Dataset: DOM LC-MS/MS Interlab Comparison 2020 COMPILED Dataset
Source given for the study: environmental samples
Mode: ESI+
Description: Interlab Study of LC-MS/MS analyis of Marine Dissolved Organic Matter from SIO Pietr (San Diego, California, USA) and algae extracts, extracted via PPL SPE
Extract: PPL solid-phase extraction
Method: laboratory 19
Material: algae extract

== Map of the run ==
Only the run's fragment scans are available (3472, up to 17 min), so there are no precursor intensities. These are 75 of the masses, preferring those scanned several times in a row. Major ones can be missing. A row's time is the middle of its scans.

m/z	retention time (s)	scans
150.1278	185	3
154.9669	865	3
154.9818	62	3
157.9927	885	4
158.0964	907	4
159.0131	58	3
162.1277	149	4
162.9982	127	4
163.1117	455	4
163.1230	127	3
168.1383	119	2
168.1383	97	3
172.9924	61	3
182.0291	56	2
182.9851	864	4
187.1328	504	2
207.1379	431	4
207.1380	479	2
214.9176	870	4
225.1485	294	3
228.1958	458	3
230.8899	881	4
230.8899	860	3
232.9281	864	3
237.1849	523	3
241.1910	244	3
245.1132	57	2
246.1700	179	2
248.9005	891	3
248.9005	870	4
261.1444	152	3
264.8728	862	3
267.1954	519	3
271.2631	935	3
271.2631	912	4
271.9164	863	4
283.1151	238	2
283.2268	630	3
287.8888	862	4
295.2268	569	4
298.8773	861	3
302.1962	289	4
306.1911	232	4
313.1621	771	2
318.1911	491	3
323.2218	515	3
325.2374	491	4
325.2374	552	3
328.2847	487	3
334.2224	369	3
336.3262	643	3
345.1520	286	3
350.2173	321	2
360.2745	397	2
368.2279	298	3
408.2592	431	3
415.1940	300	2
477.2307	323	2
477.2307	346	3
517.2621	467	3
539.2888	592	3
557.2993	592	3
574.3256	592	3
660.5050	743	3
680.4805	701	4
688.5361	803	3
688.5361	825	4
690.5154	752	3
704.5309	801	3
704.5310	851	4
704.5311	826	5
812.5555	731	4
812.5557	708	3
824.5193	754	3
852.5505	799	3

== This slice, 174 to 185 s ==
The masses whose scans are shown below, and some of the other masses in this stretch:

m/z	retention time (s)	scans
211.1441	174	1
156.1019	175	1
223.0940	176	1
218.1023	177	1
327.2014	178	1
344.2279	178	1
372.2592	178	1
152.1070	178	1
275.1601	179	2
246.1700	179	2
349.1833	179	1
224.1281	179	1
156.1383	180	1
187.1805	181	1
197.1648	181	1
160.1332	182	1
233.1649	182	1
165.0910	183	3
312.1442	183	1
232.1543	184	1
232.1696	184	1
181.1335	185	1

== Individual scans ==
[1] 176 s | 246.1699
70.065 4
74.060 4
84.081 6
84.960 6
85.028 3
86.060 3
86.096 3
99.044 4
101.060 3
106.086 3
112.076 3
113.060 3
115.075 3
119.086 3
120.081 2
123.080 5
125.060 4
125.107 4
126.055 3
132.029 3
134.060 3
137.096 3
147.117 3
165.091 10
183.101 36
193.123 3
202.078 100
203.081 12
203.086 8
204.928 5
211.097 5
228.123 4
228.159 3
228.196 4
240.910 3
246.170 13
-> Composition C12H24NO4+; not identified further. A better scan would help confirm this.

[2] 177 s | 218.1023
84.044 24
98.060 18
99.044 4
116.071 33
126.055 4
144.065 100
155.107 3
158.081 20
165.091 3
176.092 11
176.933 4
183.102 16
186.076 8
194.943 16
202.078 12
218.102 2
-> C9H16NO5+; most likely C9H15NO5 as [M+H]+. No structure assigned.
Fragment ions:
  m/z 218.102 precursor
  m/z 186.076 C8H12NO4+ loss of CH4O
  m/z 176.092 C7H14NO4+ loss of C2H2O
  m/z 158.081 C7H12NO3+ loss of C2H4O2
  m/z 144.065 C6H10NO3+ loss of C3H6O2
  m/z 116.071 C5H10NO2+
  m/z 98.060 C5H8NO+
  m/z 84.044 C4H6NO+
Possible structures for C9H15NO5 [M+H]+ (probability):
  dimethyl (2S)-2-acetamidopentanedioate, COC(=O)CCC(NC(C)=O)C(=O)OC (14%)
  2-(propanoylamino)hexanedioic acid, CCC(=O)NC(CCCC(=O)O)C(=O)O (in silico) (5%)
  not listed (81%)

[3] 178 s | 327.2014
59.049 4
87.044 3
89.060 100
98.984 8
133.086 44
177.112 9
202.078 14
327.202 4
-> Best structure, with high confidence: heptaethylene glycol, OCCOCCOCCOCCOCCOCCOCCO (C14H30O8, [M+H]+).
Fragment ions:
  m/z 327.202 precursor
  m/z 177.112 C8H17O4+ (piece *CCOCCOCCOCCO)
  m/z 133.086 C6H13O3+ (piece *CCOCCOCCO)
  m/z 89.060 C4H9O2+ (piece *CCOCCO)
  m/z 59.049 C3H7O+
Possible structures for C14H30O8 [M+H]+ (probability):
  heptaethylene glycol, OCCOCCOCCOCCOCCOCCOCCO (96%)
  not listed (4%)

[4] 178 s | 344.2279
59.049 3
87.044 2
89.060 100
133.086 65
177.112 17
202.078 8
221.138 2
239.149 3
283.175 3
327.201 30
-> Appears at about the same time as scan 3, and the two masses fit one molecule, C14H30O8, as [M+H]+ there and [M+NH4]+ here. Best structure, with high confidence: heptaethylene glycol, OCCOCCOCCOCCOCCOCCOCCO (C14H30O8, [M+NH4]+). Likely class: Organooxygen compounds.
Fragment ions:
  m/z 327.201 C14H31O8+ loss of NH3
  m/z 177.112 C8H17O4+ (piece *CCOCCOCCOCCO)
  m/z 133.086 C6H13O3+ (piece *CCOCCOCCO)
  m/z 89.060 C4H9O2+ (piece *CCOCCO)
Possible structures for C14H30O8 [M+NH4]+ (probability):
  heptaethylene glycol, OCCOCCOCCOCCOCCOCCOCCO (96%)
  not listed (4%)

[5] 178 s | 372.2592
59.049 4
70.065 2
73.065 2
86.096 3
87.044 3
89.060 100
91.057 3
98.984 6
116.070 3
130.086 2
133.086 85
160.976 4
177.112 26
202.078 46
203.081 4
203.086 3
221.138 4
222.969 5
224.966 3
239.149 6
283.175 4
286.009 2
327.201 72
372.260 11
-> C16H38NO8+; most likely C16H34O8 as [M+NH4]+. No structure assigned.
Fragment ions:
  m/z 372.260 precursor
  m/z 327.201 C14H31O8+ loss of C2H7N
  m/z 239.149 C10H23O6+
  m/z 177.112 C8H17O4+
  m/z 133.086 C6H13O3+
  m/z 89.060 C4H9O2+
Possible structures for C16H34O8 [M+NH4]+ (probability):
  CCOCCOCCOCCOCCOCCOCCOCCO (20%)
  not listed (80%)

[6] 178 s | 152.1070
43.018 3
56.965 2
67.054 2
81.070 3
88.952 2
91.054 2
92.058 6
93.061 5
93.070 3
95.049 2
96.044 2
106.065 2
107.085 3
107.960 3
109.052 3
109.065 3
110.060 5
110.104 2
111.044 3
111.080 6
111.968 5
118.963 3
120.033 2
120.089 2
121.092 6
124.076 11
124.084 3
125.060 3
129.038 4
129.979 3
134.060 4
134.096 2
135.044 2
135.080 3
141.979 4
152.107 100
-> Composition C9H14NO+; not identified further.

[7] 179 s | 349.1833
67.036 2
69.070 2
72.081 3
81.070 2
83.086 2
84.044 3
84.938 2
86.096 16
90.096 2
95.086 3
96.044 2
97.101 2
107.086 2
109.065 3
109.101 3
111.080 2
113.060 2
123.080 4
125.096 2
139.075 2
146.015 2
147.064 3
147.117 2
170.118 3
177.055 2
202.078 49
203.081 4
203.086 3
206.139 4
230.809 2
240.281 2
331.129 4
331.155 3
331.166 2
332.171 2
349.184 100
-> Comes out with scan 3, and the two masses fit one molecule, C14H30O8, as [M+H]+ there and [M+Na]+ here. Going by this scan only: By mass alone: 170.118 C9H16NO2+, 109.101 C8H13+, 109.065 C7H9O+, 95.086 C7H11+, 86.096 C5H12N+, 84.044 C4H6NO+, 72.081 C4H10N+. Possible markers: 86.096 (leucine or isoleucine immonium).

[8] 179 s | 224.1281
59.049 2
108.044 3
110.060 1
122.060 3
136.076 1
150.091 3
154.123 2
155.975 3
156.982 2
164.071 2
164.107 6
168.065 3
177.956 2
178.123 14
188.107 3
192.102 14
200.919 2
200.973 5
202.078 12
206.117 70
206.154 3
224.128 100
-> Composition C12H18NO3+; not identified further.
Fragment ions:
  m/z 224.128 precursor
  m/z 206.117 C12H16NO2+ loss of H2O
  m/z 192.102 C11H14NO2+ loss of CH4O
  m/z 188.107 C12H14NO+ loss of 2 H2O
  m/z 178.123 C11H16NO+ loss of CH2O2
  m/z 164.107 C10H14NO+ loss of C2H4O2
  m/z 150.091 C9H12NO+ loss of C3H6O2
  m/z 122.060 C7H8NO+
  m/z 108.044 C6H6NO+

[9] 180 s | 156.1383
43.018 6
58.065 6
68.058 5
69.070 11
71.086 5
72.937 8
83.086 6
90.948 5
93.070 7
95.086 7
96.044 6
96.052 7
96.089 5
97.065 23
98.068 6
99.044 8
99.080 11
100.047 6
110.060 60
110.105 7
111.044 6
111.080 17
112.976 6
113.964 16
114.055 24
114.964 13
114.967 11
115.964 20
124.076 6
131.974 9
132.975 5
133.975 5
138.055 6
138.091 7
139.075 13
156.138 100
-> Ion formula probably C9H18NO+.

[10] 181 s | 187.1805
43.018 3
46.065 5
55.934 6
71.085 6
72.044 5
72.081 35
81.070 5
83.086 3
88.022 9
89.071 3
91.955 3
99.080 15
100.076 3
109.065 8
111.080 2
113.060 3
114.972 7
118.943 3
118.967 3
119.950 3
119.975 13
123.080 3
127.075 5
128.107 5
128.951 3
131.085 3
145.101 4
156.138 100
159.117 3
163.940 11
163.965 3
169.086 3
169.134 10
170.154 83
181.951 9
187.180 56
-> C10H23N2O+; most likely C10H22N2O as [M+H]+. No structure assigned.
Fragment ions:
  m/z 187.180 precursor
  m/z 170.154 C10H20NO+ loss of NH3
  m/z 156.138 C9H18NO+ loss of CH5N
  m/z 128.107 C7H14NO+ loss of C3H9N
  m/z 99.080 C6H11O+ loss of C4H12N2
  m/z 81.070 C6H9+
  m/z 72.081 C4H10N+
  m/z 72.044 C3H6NO+
  m/z 71.085 C5H11+
  m/z 46.065 C2H8N+

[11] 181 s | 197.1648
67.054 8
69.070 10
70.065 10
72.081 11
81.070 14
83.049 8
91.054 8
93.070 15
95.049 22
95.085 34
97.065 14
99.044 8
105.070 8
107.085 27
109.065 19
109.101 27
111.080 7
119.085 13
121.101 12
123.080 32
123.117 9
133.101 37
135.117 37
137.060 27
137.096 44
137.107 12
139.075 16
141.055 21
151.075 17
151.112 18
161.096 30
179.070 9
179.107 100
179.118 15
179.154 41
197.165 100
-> Ion formula probably C11H21N2O+.
Fragment ions:
  m/z 197.165 precursor
  m/z 179.154 C11H19N2+ loss of H2O
  m/z 151.112 C10H15O+ loss of CH6N2
  m/z 135.117 C10H15+ loss of CH6N2O
  m/z 133.101 C10H13+
  m/z 119.085 C9H11+
  m/z 111.080 C7H11O+ loss of C4H10N2
  m/z 109.101 C8H13+ loss of C3H8N2O
  m/z 109.065 C7H9O+ loss of C4H12N2
  m/z 107.085 C8H11+ loss of C3H10N2O
  m/z 105.070 C8H9+
  m/z 97.065 C6H9O+
  m/z 95.085 C7H11+
  m/z 95.049 C6H7O+
  m/z 93.070 C7H9+
  m/z 91.054 C7H7+
  m/z 83.049 C5H7O+
  m/z 81.070 C6H9+
  m/z 72.081 C4H10N+
  m/z 70.065 C4H8N+
  m/z 69.070 C5H9+
  m/z 67.054 C5H7+

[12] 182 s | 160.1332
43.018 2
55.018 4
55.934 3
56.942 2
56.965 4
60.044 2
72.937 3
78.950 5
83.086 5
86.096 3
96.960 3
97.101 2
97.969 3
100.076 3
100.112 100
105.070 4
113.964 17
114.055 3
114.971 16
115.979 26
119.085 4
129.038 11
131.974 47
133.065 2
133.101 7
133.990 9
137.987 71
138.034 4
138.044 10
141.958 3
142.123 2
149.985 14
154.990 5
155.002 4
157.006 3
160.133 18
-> Composition C8H18NO2+; not identified further. Much of the strong signal is not assigned to this ion.

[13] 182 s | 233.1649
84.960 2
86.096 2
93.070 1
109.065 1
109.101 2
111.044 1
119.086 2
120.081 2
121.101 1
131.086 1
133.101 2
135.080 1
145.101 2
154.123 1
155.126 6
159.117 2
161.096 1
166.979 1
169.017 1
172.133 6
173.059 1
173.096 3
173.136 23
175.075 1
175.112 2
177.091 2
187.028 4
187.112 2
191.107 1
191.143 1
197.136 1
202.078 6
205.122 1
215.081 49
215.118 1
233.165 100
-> Ion formula probably C14H21N2O+. This spectrum alone may not be enough to confirm it.

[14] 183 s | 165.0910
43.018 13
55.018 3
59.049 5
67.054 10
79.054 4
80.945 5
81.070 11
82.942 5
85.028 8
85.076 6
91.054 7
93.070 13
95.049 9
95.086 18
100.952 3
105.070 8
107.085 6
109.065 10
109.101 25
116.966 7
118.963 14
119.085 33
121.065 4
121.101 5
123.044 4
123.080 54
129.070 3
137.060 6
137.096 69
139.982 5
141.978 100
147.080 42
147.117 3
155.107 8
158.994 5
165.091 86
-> Composition C10H13O2+; not identified further.
Fragment ions:
  m/z 165.091 precursor
  m/z 147.080 C10H11O+ loss of H2O
  m/z 137.060 C8H9O2+ loss of C2H4
  m/z 119.085 C9H11+ loss of CH2O2
  m/z 109.101 C8H13+ loss of C2O2
  m/z 109.065 C7H9O+ loss of C3H4O
  m/z 107.085 C8H11+ loss of C2H2O2
  m/z 105.070 C8H9+ loss of C2H4O2
  m/z 95.086 C7H11+ loss of C3H2O2
  m/z 95.049 C6H7O+ loss of C4H6O
  m/z 93.070 C7H9+ loss of C3H4O2
  m/z 91.054 C7H7+ loss of C3H6O2
  m/z 85.028 C4H5O2+ loss of C6H8
  m/z 81.070 C6H9+ loss of C4H4O2
  m/z 67.054 C5H7+ loss of C5H6O2
  m/z 59.049 C3H7O+
  m/z 43.018 C2H3O+

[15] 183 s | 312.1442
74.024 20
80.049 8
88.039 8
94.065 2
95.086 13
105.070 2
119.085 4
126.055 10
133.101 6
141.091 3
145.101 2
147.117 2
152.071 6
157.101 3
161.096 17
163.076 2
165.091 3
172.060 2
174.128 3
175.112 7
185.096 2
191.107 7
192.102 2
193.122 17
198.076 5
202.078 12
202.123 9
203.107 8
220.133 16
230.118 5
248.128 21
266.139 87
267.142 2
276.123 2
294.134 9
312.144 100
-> Level 2: 3-Pyrrolidineacetic acid, 2-carboxy-4-[(1Z,3E,5R)-5-carboxy-1-methyl-1,3-hexadien-1-yl]-, (2S,3S,4S)- | C15H21NO6 | [M+H]+ | CC(=CC=CC(C)C(=O)O)C1CNC(C(=O)O)C1CC(=O)O.
Fragment ions:
  m/z 312.144 precursor
  m/z 294.134 C15H20NO5+ loss of H2O
  m/z 276.123 C15H18NO4+ loss of 2 H2O
  m/z 266.139 C14H20NO4+ loss of CH2O2
  m/z 248.128 C14H18NO3+ loss of CH2O2 + H2O
  m/z 230.118 C14H16NO2+
  m/z 220.133 C13H18NO2+ loss of C2H4O4
  m/z 203.107 C13H15O2+
  m/z 202.123 C13H16NO+
  m/z 198.076 C9H12NO4+
  m/z 193.122 C12H17O2+
  m/z 192.102 C11H14NO2+
  m/z 191.107 C12H15O2+
  m/z 185.096 C13H13O+
  m/z 175.112 C12H15O+
  m/z 174.128 C12H16N+
  m/z 172.060 C7H10NO4+ (piece *C1CNC(C(=O)O)C1CC(=O)O)
  m/z 165.091 C10H13O2+
  m/z 161.096 C11H13O+
  m/z 157.101 C12H13+
  m/z 152.071 C8H10NO2+
  m/z 147.117 C11H15+
  m/z 145.101 C11H13+
  m/z 133.101 C10H13+
  m/z 126.055 C6H8NO2+
  m/z 119.085 C9H11+
  m/z 95.086 C7H11+
  m/z 94.065 C6H8N+
  m/z 88.039 C3H6NO2+
  m/z 80.049 C5H6N+
  m/z 74.024 C2H4NO2+

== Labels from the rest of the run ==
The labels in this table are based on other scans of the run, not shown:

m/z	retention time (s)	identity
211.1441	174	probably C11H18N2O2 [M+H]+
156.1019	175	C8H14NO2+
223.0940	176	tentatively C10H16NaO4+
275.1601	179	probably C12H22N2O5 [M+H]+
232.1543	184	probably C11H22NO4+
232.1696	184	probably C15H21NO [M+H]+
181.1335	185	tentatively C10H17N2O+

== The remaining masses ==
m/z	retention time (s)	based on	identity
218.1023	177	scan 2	probably C9H15NO5 [M+H]+
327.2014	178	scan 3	heptaethylene glycol, C14H30O8 [M+H]+, usually a lab contaminant
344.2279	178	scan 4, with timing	probably [M+NH4]+ of the molecule that gives 327.2014 (heptaethylene glycol), usually a lab contaminant
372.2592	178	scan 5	probably C16H34O8 [M+NH4]+, in a PEG-type series, so probably a contaminant
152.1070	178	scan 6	probably C9H14NO+
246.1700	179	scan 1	probably C12H24NO4+
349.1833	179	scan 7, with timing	probably [M+Na]+ of the molecule that gives 327.2014 (heptaethylene glycol), usually a lab contaminant
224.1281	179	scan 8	C12H18NO3+
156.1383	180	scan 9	tentatively C9H18NO+
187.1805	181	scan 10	probably C10H22N2O [M+H]+
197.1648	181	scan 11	tentatively C11H21N2O+
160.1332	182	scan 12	probably C8H18NO2+ (the spectrum may be mixed)
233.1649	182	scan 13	tentatively C14H21N2O+
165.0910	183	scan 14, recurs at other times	C10H13O2+ (perhaps background, or a peak's tail)
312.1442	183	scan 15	putatively 3-Pyrrolidineacetic acid, 2-carboxy-4-[(1Z,3E,5R)-5-carboxy-1-methyl-1,3-hexadien-1-yl]-, (2S,3S,4S)-, C15H21NO6 [M+H]+

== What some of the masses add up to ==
- At 178 s, 3 masses probably come from one molecule, heptaethylene glycol (C14H30O8), usually a lab contaminant: 327.2014 [M+H]+, 349.1833 [M+Na]+ and 344.2279 [M+NH4]+.